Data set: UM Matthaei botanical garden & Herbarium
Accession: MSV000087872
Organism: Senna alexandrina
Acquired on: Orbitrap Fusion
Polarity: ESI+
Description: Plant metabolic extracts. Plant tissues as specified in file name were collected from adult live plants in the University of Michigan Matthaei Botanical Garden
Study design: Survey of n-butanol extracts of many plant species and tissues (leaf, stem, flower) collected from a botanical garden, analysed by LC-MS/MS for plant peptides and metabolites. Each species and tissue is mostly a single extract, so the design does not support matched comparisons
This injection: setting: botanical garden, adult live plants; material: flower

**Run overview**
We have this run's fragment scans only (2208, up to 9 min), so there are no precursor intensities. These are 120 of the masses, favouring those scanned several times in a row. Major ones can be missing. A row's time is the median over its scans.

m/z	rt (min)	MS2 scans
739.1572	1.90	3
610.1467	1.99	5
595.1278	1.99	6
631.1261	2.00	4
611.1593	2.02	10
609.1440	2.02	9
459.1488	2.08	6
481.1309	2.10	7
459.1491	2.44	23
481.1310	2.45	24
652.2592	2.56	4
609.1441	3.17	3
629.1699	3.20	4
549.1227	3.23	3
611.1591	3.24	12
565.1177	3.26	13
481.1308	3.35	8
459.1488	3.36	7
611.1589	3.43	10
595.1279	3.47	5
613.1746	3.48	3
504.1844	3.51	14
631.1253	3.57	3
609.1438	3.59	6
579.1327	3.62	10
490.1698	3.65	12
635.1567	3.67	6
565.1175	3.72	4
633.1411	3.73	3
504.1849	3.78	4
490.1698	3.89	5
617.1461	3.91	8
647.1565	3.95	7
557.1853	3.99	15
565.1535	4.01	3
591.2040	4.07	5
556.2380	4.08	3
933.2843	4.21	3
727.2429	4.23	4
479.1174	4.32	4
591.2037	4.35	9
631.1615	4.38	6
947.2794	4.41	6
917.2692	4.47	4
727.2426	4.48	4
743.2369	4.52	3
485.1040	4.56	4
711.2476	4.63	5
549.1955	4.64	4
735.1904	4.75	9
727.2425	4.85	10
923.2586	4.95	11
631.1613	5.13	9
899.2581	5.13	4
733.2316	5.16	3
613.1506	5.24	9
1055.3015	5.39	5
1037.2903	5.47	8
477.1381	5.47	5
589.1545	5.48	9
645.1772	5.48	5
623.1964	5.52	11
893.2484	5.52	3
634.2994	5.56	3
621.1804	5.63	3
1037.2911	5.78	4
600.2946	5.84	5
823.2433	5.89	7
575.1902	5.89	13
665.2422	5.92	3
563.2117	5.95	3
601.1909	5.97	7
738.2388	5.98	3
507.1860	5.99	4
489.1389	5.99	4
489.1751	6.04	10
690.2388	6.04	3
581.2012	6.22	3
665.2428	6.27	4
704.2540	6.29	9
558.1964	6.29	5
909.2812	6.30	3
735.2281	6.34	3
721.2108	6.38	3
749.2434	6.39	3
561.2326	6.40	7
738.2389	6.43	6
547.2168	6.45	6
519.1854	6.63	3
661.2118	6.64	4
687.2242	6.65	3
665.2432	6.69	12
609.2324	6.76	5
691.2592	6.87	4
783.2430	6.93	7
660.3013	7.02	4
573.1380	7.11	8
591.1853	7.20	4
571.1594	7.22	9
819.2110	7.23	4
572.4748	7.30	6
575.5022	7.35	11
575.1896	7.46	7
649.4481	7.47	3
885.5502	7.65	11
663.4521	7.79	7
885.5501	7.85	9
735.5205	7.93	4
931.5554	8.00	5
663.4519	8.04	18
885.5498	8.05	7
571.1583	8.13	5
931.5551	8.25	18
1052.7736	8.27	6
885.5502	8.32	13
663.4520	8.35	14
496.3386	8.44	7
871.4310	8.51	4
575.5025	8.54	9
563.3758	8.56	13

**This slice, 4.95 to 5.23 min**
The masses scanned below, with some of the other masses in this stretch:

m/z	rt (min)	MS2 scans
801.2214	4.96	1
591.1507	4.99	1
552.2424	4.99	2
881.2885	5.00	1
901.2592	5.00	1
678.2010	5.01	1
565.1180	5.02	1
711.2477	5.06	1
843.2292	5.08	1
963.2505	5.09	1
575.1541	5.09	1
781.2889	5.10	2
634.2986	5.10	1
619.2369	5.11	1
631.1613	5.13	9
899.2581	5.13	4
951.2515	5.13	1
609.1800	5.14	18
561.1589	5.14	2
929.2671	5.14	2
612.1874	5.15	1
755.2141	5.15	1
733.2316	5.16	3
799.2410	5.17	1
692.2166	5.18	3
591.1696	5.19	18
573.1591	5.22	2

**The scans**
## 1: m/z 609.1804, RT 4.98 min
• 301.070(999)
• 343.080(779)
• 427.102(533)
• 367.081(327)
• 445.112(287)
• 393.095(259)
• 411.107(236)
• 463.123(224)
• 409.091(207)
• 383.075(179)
[M+H]+ of C28H32O15; a weak lead is COc1cc2oc(-c3ccc(O)c(O)c3)cc(=O)c2c(O)c1C1OC(CO)C(O)C(O)C1OC1OC(C)C(O)C(O)C1O or something close to it. Likely class: Flavonoids.
Peaks: 301.070 C16H13O6+; 343.080 C18H15O7+; 367.081 C20H15O7+; 383.075 C20H15O8+; 411.107 C22H19O8+; 427.102 C22H19O9+; 445.112 C22H21O10+; 463.123 C22H23O11+

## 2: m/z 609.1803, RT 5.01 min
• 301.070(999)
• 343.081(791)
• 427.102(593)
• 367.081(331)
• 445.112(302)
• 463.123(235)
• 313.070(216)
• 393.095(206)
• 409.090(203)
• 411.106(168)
[M+H]+ of C28H32O15; a weak lead is COc1cc2oc(-c3ccc(O)c(O)c3)cc(=O)c2c(O)c1C1OC(CO)C(O)C(O)C1OC1OC(C)C(O)C(O)C1O or something close to it. Likely class: Flavonoids.
Peaks: 301.070 C16H13O6+; 313.070 C17H13O6+; 343.081 C18H15O7+; 367.081 C20H15O7+; 411.106 C22H19O8+; 427.102 C22H19O9+; 445.112 C22H21O10+; 463.123 C22H23O11+

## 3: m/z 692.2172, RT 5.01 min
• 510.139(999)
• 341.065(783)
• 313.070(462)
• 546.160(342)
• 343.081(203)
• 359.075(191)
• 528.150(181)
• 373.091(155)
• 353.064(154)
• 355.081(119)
C32H38NO16+; most likely C32H37NO16 as [M+H]+. No structure assigned.
Peaks: 313.070 C17H13O6+; 341.065 C18H13O7+; 343.081 C18H15O7+; 353.064 C19H13O7+; 355.081 C19H15O7+; 359.075 C18H15O8+; 373.091 C19H17O8+; 510.139 C26H24NO10+; 528.150 C26H26NO11+; 546.160 C26H28NO12+

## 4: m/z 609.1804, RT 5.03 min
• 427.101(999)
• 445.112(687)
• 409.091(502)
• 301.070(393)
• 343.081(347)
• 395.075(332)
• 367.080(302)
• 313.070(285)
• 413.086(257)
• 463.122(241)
[M+H]+ of C28H32O15; a weak lead is COc1cc2oc(-c3ccc(O)c(O)c3)cc(=O)c2c(O)c1C1OC(CO)C(O)C(O)C1OC1OC(C)C(O)C(O)C1O or something close to it.
Peaks: 301.070 C16H13O6+; 313.070 C17H13O6+; 343.081 C18H15O7+; 367.080 C20H15O7+; 413.086 C21H17O9+; 427.101 C22H19O9+; 445.112 C22H21O10+; 463.122 C22H23O11+

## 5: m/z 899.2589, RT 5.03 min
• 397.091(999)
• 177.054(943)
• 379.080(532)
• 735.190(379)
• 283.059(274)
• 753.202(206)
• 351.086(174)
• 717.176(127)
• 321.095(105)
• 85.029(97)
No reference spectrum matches. No confident formula. Mass differences fit C6H10O4 to 753.202. Fragments with one fitting formula: 85.029 C4H5O2+.

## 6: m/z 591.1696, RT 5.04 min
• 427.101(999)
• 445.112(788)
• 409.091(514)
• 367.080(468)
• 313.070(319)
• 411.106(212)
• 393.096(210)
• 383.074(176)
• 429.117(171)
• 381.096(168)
C28H31O14+; most likely C28H30O14 as [M+H]+. No structure assigned.
Peaks: 313.070 C17H13O6+; 367.080 C20H15O7+; 381.096 C21H17O7+; 393.096 C22H17O7+; 409.091 C22H17O8+; 411.106 C22H19O8+; 427.101 C22H19O9+; 429.117 C22H21O9+; 445.112 C22H21O10+

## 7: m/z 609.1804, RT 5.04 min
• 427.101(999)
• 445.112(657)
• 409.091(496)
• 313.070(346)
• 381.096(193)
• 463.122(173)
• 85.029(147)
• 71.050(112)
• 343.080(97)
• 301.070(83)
[M+H]+ of C28H32O15; a weak lead is COc1cc2oc(-c3ccc(O)c(O)c3)cc(=O)c2c(O)c1C1OC(CO)C(O)C(O)C1OC1OC(C)C(O)C(O)C1O or something close to it. Likely class: Flavonoids.
Peaks: 71.050 C4H7O+; 85.029 C4H5O2+; 301.070 C16H13O6+; 313.070 C17H13O6+; 343.080 C18H15O7+; 381.096 C21H17O7+; 427.101 C22H19O9+; 445.112 C22H21O10+; 463.122 C22H23O11+

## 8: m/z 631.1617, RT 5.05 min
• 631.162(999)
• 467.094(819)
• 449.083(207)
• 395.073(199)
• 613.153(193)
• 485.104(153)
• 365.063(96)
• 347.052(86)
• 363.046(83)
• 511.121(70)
[M+Na]+ of C28H32O15; a weak lead is COc1cc(-c2cc(=O)c3c(O)c(C4OC(CO)C(O)C(O)C4OC4OC(C)C(O)C(O)C4O)c(O)cc3o2)ccc1O or something close to it.
Peaks: 347.052 C18H12NaO6+; 365.063 C18H14NaO7+; 395.073 C19H16NaO8+; 449.083 C22H18NaO9+; 467.094 C22H20NaO10+; 485.104 C22H22NaO11+; 511.121 C24H24NaO11+; 613.153 C28H30NaO14+ loss of H2O; 631.162 precursor

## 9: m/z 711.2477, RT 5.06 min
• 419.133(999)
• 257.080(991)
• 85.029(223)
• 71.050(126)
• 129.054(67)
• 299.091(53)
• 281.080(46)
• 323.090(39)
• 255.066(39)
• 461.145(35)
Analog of Oxytroflavoside G (COc1cc(O)c2c(=O)c(OC3OC(COC4OC(C)C(O)C(O)C4O)C(O)C(O)C3OC3OC(C)C(O)C(O)C3O)c(-c3ccc(O)cc3)oc2c1); mass difference -43.9898, -CO2. That gives C33H42O17 ([M+H]+). The formula is firmer than the structure.
Peaks: 71.050 C4H7O+; 85.029 C4H5O2+; 129.054 C6H9O3+; 257.080 C15H13O4+; 419.133 C21H23O9+

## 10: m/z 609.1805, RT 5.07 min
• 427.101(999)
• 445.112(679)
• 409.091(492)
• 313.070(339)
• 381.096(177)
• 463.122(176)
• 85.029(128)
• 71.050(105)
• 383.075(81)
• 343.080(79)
[M+H]+ of C28H32O15; a weak lead is COc1cc2oc(-c3ccc(O)c(O)c3)cc(=O)c2c(O)c1C1OC(CO)C(O)C(O)C1OC1OC(C)C(O)C(O)C1O or something close to it. Likely class: Flavonoids.
Peaks: 71.050 C4H7O+; 85.029 C4H5O2+; 313.070 C17H13O6+; 343.080 C18H15O7+; 381.096 C21H17O7+; 383.075 C20H15O8+; 427.101 C22H19O9+; 445.112 C22H21O10+; 463.122 C22H23O11+

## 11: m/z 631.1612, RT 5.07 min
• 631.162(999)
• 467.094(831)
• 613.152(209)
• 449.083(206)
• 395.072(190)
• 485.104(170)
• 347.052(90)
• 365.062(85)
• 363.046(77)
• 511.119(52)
[M+Na]+ of C28H32O15; a weak lead is COc1cc(-c2cc(=O)c3c(O)c(C4OC(CO)C(O)C(O)C4OC4OC(C)C(O)C(O)C4O)c(O)cc3o2)ccc1O or something close to it. Likely class: Flavonoids.
Peaks: 347.052 C18H12NaO6+; 363.046 C18H12NaO7+; 365.062 C18H14NaO7+; 395.072 C19H16NaO8+; 449.083 C22H18NaO9+; 467.094 C22H20NaO10+; 485.104 C22H22NaO11+; 511.119 C24H24NaO11+; 613.152 C28H30NaO14+ loss of H2O; 631.162 precursor

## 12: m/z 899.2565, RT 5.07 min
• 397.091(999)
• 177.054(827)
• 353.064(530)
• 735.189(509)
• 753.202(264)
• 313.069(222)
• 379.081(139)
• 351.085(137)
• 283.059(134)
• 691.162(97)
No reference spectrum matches. No confident formula. Mass differences fit C6H10O4 to 753.202.

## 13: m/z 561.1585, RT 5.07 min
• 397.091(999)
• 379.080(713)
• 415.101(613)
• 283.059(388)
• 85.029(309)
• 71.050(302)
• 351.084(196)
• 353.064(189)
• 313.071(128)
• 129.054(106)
[M+H]+ of C27H28O13; probably cassiaoccidentalin A, CC1OC(c2c(O)cc3oc(-c4ccc(O)cc4)cc(=O)c3c2O)C(OC2OC(C)C(O)C(O)C2O)C(=O)C1O or a near isomer. Likely class: Flavonoids.
Candidates for C27H28O13 [M+H]+, with the chance of each: cassiaoccidentalin A, CC1OC(c2c(O)cc3oc(-c4ccc(O)cc4)cc(=O)c3c2O)C(OC2OC(C)C(O)C(O)C2O)C(=O)C1O 16%; CC1OC(c2c(O)cc(O)c3c(=O)cc(-c4ccc(O)cc4)oc23)C(OC2OC(C)C(O)C(O)C2O)C(=O)C1O 4%; none of these 80%
Peaks: 71.050 C4H7O+; 85.029 C4H5O2+; 129.054 C6H9O3+; 283.059 C16H11O5+; 313.071 C17H13O6+; 379.080 C21H15O7+; 397.091 C21H17O8+; 415.101 C21H19O9+

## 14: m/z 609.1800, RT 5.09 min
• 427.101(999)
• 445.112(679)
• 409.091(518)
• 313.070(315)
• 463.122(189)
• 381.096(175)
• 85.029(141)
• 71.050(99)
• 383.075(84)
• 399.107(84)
[M+H]+ of C28H32O15; a weak lead is COc1cc2oc(-c3ccc(O)c(O)c3)cc(=O)c2c(O)c1C1OC(CO)C(O)C(O)C1OC1OC(C)C(O)C(O)C1O or something close to it. Likely class: Flavonoids.
Peaks: 71.050 C4H7O+; 85.029 C4H5O2+; 313.070 C17H13O6+; 381.096 C21H17O7+; 383.075 C20H15O8+; 399.107 C21H19O8+; 427.101 C22H19O9+; 445.112 C22H21O10+; 463.122 C22H23O11+

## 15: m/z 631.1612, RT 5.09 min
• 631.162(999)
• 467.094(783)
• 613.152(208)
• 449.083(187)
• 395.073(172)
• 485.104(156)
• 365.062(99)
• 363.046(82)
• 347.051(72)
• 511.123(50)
[M+Na]+ of C28H32O15; a weak lead is COc1cc(-c2cc(=O)c3c(O)c(C4OC(CO)C(O)C(O)C4OC4OC(C)C(O)C(O)C4O)c(O)cc3o2)ccc1O or something close to it. Likely class: Flavonoids.
Peaks: 363.046 C18H12NaO7+; 365.062 C18H14NaO7+; 395.073 C19H16NaO8+; 449.083 C22H18NaO9+; 467.094 C22H20NaO10+; 485.104 C22H22NaO11+; 613.152 C28H30NaO14+ loss of H2O; 631.162 precursor

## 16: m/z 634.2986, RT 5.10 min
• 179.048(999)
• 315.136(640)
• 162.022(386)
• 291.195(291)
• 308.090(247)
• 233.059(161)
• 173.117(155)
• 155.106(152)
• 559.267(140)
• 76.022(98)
Best ion formula, uncertain: C28H48N3O11S+. Likely class: Carboxylic acids and derivatives.
Peaks: 76.022 C2H6NS+; 155.106 C9H15O2+; 162.022 C5H8NO3S+; 173.117 C9H17O3+; 291.195 C18H27O3+; 315.136 C14H23N2O4S+; 559.267 C26H43N2O9S+ loss of C2H5NO2

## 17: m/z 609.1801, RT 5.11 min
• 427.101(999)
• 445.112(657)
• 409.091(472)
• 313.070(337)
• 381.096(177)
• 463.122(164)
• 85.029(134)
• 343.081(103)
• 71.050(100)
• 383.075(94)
[M+H]+ of C28H32O15; a weak lead is COc1cc2oc(-c3ccc(O)c(O)c3)cc(=O)c2c(O)c1C1OC(CO)C(O)C(O)C1OC1OC(C)C(O)C(O)C1O or something close to it. Likely class: Flavonoids.
Peaks: 71.050 C4H7O+; 85.029 C4H5O2+; 313.070 C17H13O6+; 343.081 C18H15O7+; 381.096 C21H17O7+; 383.075 C20H15O8+; 427.101 C22H19O9+; 445.112 C22H21O10+; 463.122 C22H23O11+

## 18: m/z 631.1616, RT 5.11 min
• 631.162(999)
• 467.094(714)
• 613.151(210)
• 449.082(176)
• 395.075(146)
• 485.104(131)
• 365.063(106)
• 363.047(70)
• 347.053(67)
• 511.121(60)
[M+Na]+ of C28H32O15; a weak lead is COc1cc(-c2cc(=O)c3c(O)c(C4OC(CO)C(O)C(O)C4OC4OC(C)C(O)C(O)C4O)c(O)cc3o2)ccc1O or something close to it. Likely class: Flavonoids.
Peaks: 347.053 C18H12NaO6+; 363.047 C18H12NaO7+; 365.063 C18H14NaO7+; 467.094 C22H20NaO10+; 485.104 C22H22NaO11+; 511.121 C24H24NaO11+; 613.151 C28H30NaO14+ loss of H2O; 631.162 precursor

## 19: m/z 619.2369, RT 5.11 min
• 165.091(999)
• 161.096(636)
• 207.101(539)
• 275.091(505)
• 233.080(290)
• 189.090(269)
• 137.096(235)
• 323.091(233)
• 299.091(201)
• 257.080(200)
C29H40NaO13+; most likely C29H40O13 as [M+Na]+. No structure assigned. This ion alone may not settle the call.
Peaks: 137.096 C9H13O+; 161.096 C11H13O+; 165.091 C10H13O2+; 189.090 C12H13O2+; 207.101 C12H15O3+; 233.080 C13H13O4+; 257.080 C15H13O4+; 275.091 C15H15O5+

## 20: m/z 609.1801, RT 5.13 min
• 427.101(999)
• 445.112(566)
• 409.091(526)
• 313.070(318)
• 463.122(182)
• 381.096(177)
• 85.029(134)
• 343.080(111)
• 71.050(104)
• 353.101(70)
[M+H]+ of C28H32O15; a weak lead is COc1cc2oc(-c3ccc(O)c(O)c3)cc(=O)c2c(O)c1C1OC(CO)C(O)C(O)C1OC1OC(C)C(O)C(O)C1O or something close to it. Likely class: Flavonoids.
Peaks: 71.050 C4H7O+; 85.029 C4H5O2+; 313.070 C17H13O6+; 343.080 C18H15O7+; 353.101 C20H17O6+; 381.096 C21H17O7+; 427.101 C22H19O9+; 445.112 C22H21O10+; 463.122 C22H23O11+

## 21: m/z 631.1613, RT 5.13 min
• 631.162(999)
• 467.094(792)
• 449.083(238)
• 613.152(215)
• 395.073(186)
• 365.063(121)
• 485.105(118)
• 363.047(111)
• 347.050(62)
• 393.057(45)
[M+Na]+ of C28H32O15; a weak lead is COc1cc(-c2cc(=O)c3c(O)c(C4OC(CO)C(O)C(O)C4OC4OC(C)C(O)C(O)C4O)c(O)cc3o2)ccc1O or something close to it. Likely class: Flavonoids.
Peaks: 363.047 C18H12NaO7+; 365.063 C18H14NaO7+; 393.057 C19H14NaO8+; 395.073 C19H16NaO8+; 449.083 C22H18NaO9+; 467.094 C22H20NaO10+; 485.105 C22H22NaO11+; 613.152 C28H30NaO14+ loss of H2O; 631.162 precursor

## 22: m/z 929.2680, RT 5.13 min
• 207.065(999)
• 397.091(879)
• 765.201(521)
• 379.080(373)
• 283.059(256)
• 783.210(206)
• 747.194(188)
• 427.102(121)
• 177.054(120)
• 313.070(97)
C44H49O22+; most likely C44H48O22 as [M+H]+. No structure assigned.
Peaks: 177.054 C10H9O3+; 207.065 C11H11O4+; 283.059 C16H11O5+; 313.070 C17H13O6+; 379.080 C21H15O7+; 397.091 C21H17O8+; 427.102 C22H19O9+; 747.194 C38H35O16+; 765.201 C38H37O17+

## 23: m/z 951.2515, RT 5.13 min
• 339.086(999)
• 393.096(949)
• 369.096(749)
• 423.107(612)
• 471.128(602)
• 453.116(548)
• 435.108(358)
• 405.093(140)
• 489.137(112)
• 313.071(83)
Appears at about the same time as scan 22, and the two masses fit one molecule, C44H48O22, as [M+H]+ there and [M+Na]+ here. The ion is then C44H48NaO22+.
Peaks: 313.071 C17H13O6+; 435.108 C24H19O8+; 453.116 C22H22NaO9+

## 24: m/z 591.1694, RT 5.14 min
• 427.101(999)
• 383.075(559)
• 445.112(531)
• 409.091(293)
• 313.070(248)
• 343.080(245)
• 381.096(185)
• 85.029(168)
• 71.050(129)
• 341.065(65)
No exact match. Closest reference: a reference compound, CC1OC(c2c(O)cc3oc(-c4ccc(O)cc4)cc(=O)c3c2O)C(OC2OC(C)C(O)C(O)C2O)C(O)C1=O ([M+H]+ 561.1603), shifted by +30.0106 (+CH2O). So [M+H]+ of C28H30O14. Treat the relationship as a lead only.
Peaks: 71.050 C4H7O+; 85.029 C4H5O2+; 313.070 C17H13O6+; 341.065 C18H13O7+; 343.080 C18H15O7+; 381.096 C21H17O7+; 383.075 C20H15O8+; 409.091 C22H17O8+; 427.101 C22H19O9+; 445.112 C22H21O10+

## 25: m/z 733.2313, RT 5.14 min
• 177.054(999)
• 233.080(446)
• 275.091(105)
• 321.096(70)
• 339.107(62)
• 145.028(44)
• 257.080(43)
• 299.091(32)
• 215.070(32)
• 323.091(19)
C33H42NaO17+; most likely C33H42O17 as [M+Na]+. No structure assigned. This ion alone may not settle the call.
Peaks: 145.028 C9H5O2+; 177.054 C10H9O3+; 233.080 C13H13O4+

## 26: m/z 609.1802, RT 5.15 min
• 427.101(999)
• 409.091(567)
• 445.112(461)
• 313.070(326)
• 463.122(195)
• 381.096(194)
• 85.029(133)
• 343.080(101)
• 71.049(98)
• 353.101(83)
[M+H]+ of C28H32O15; a weak lead is COc1cc2oc(-c3ccc(O)c(O)c3)cc(=O)c2c(O)c1C1OC(CO)C(O)C(O)C1OC1OC(C)C(O)C(O)C1O or something close to it. Likely class: Flavonoids.
Peaks: 71.049 C4H7O+; 85.029 C4H5O2+; 313.070 C17H13O6+; 343.080 C18H15O7+; 353.101 C20H17O6+; 381.096 C21H17O7+; 427.101 C22H19O9+; 445.112 C22H21O10+; 463.122 C22H23O11+

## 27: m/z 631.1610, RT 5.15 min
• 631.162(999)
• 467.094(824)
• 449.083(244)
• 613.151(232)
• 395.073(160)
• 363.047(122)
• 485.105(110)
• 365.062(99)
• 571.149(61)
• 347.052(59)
[M+Na]+ of C28H32O15; a weak lead is COc1cc(-c2cc(=O)c3c(O)c(C4OC(CO)C(O)C(O)C4OC4OC(C)C(O)C(O)C4O)c(O)cc3o2)ccc1O or something close to it. Likely class: Flavonoids.
Peaks: 347.052 C18H12NaO6+; 363.047 C18H12NaO7+; 365.062 C18H14NaO7+; 395.073 C19H16NaO8+; 449.083 C22H18NaO9+; 467.094 C22H20NaO10+; 485.105 C22H22NaO11+; 613.151 C28H30NaO14+ loss of H2O; 631.162 precursor

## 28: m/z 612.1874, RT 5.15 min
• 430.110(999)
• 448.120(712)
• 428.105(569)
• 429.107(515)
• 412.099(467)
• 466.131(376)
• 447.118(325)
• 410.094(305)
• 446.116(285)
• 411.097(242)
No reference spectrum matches. Tentative formulas, best first: C22H34N3O17+, score 0.31. Mass differences fit C6H10O4 to 466.131.

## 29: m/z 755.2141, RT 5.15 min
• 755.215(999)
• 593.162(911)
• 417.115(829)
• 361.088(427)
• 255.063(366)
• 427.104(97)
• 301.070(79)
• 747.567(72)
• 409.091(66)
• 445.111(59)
Appears at about the same time as scan 25, and the two masses fit one molecule, C33H42O17, as [M+Na]+ there and [M+2Na-H]+ here. From this scan alone: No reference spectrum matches. Tentative formulas, best first: C32H39N2O19+, score 0.31. Mass differences fit C6H10O5 to 593.162.

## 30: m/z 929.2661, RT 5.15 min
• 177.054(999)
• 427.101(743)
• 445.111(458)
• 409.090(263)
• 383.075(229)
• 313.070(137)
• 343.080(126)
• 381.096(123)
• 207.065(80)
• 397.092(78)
Best ion formula, uncertain: C44H49O22+. This scan alone may not settle the call.
Peaks: 177.054 C10H9O3+; 207.065 C11H11O4+; 313.070 C17H13O6+; 343.080 C18H15O7+; 381.096 C21H17O7+; 383.075 C20H15O8+; 397.092 C21H17O8+; 427.101 C22H19O9+; 445.111 C22H21O10+

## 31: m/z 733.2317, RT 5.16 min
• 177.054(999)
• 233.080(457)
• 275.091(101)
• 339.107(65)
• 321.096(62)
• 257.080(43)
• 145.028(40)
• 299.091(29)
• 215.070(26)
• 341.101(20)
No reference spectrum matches. Tentative formulas, best first: C35H41O17+, score 0.44; C33H42NaO17+, score 0.10.

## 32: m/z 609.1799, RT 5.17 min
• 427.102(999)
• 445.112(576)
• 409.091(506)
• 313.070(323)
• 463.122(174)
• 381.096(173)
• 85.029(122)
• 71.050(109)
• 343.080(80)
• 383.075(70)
[M+H]+ of C28H32O15; a weak lead is COc1cc2oc(-c3ccc(O)c(O)c3)cc(=O)c2c(O)c1C1OC(CO)C(O)C(O)C1OC1OC(C)C(O)C(O)C1O or something close to it. Likely class: Flavonoids.
Peaks: 71.050 C4H7O+; 85.029 C4H5O2+; 313.070 C17H13O6+; 343.080 C18H15O7+; 381.096 C21H17O7+; 383.075 C20H15O8+; 427.102 C22H19O9+; 445.112 C22H21O10+; 463.122 C22H23O11+

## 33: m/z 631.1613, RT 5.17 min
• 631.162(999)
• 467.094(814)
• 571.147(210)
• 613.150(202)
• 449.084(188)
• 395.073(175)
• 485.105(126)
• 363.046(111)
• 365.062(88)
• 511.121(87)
[M+Na]+ of C28H32O15; a weak lead is COc1cc(-c2cc(=O)c3c(O)c(C4OC(CO)C(O)C(O)C4OC4OC(C)C(O)C(O)C4O)c(O)cc3o2)ccc1O or something close to it. Likely class: Flavonoids.
Peaks: 363.046 C18H12NaO7+; 365.062 C18H14NaO7+; 395.073 C19H16NaO8+; 449.084 C22H18NaO9+; 467.094 C22H20NaO10+; 485.105 C22H22NaO11+; 571.147 C28H27O13+; 613.150 C28H30NaO14+ loss of H2O; 631.162 precursor

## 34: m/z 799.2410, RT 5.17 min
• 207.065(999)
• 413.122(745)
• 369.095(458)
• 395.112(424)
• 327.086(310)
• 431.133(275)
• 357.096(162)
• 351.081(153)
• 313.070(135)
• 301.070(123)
C39H43O18+; most likely C39H42O18 as [M+H]+. No structure assigned. Likely class: Flavonoids.
Candidates for C39H42O18 [M+H]+, with the chance of each: COc1cc(-c2cc(=O)c3c(O)c(C4CC(O)C(O)C(C)O4)c(OC4OC(COC(=O)C=Cc5cc(OC)c(O)c(OC)c5)C(O)C(O)C4O)cc3o2)ccc1O (in silico) 12%; none of these 88%
Peaks: 207.065 C11H11O4+; 301.070 C16H13O6+; 313.070 C17H13O6+; 327.086 C18H15O6+; 357.096 C19H17O7+; 395.112 C22H19O7+; 413.122 C22H21O8+; 431.133 C22H23O9+

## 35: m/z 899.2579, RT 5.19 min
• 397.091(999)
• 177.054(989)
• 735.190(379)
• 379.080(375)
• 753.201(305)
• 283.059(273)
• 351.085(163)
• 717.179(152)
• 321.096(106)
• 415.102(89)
Best ion formula, uncertain: C43H47O21+. This ion alone may not settle the call.
Peaks: 177.054 C10H9O3+; 283.059 C16H11O5+; 321.096 C16H17O7+; 351.085 C20H15O6+; 379.080 C21H15O7+; 397.091 C21H17O8+; 415.102 C21H19O9+; 717.179 C37H33O15+; 735.190 C37H35O16+; 753.201 C37H37O17+

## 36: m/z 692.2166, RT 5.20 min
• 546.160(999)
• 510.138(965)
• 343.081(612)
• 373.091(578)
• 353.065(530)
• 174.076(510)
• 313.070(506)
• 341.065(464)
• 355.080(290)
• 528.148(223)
C32H38NO16+; most likely C32H37NO16 as [M+H]+. No structure assigned.
Peaks: 174.076 C7H12NO4+; 313.070 C17H13O6+; 341.065 C18H13O7+; 343.081 C18H15O7+; 353.065 C19H13O7+; 355.080 C19H15O7+; 373.091 C19H17O8+; 510.138 C26H24NO10+; 546.160 C26H28NO12+

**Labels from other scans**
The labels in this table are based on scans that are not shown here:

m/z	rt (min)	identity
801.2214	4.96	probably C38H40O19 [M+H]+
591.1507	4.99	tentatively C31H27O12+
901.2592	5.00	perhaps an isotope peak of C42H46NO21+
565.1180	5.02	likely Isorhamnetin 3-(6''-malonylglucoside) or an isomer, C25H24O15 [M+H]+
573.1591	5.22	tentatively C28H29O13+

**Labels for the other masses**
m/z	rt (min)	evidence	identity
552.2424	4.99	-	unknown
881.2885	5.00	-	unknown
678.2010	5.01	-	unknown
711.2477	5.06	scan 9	probably C33H42O17 [M+H]+
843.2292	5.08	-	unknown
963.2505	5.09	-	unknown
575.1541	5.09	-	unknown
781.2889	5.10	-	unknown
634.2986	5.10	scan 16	tentatively C28H48N3O11S+
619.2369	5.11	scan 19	probably C29H40O13 [M+Na]+
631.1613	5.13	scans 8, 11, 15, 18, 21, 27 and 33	tentatively COc1cc(-c2cc(=O)c3c(O)c(C4OC(CO)C(O)C(O)C4OC4OC(C)C(O)C(O)C4O)c(O)cc3o2)ccc1O or an isomer, C28H32O15 [M+Na]+
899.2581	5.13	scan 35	tentatively C43H47O21+
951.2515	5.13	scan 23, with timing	probably [M+Na]+ of the molecule that gives 929.2671 (C44H48O22)
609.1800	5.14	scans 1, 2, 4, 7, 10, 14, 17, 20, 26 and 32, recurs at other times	tentatively COc1cc2oc(-c3ccc(O)c(O)c3)cc(=O)c2c(O)c1C1OC(CO)C(O)C(O)C1OC1OC(C)C(O)C(O)C1O or an isomer, C28H32O15 [M+H]+ (perhaps background, or a peak's tail)
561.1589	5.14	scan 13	likely cassiaoccidentalin A or an isomer, C27H28O13 [M+H]+
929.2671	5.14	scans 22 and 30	probably C44H48O22 [M+H]+
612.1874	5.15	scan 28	unknown
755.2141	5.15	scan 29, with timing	probably [M+2Na-H]+ of the molecule that gives 733.2316 (C33H42O17)
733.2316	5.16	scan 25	probably C33H42O17 [M+Na]+
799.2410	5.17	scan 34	probably C39H42O18 [M+H]+
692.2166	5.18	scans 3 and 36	probably C32H37NO16 [M+H]+
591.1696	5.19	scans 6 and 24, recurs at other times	probably C28H30O14 [M+H]+ (perhaps background, or a peak's tail)

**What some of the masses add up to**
- At 5.14 min, 2 masses probably come from one molecule, C44H48O22: 929.2671 [M+H]+ and 951.2515 [M+Na]+.
- At 5.16 min, 2 masses probably come from one molecule, C33H42O17: 733.2316 [M+Na]+ and 755.2141 [M+2Na-H]+.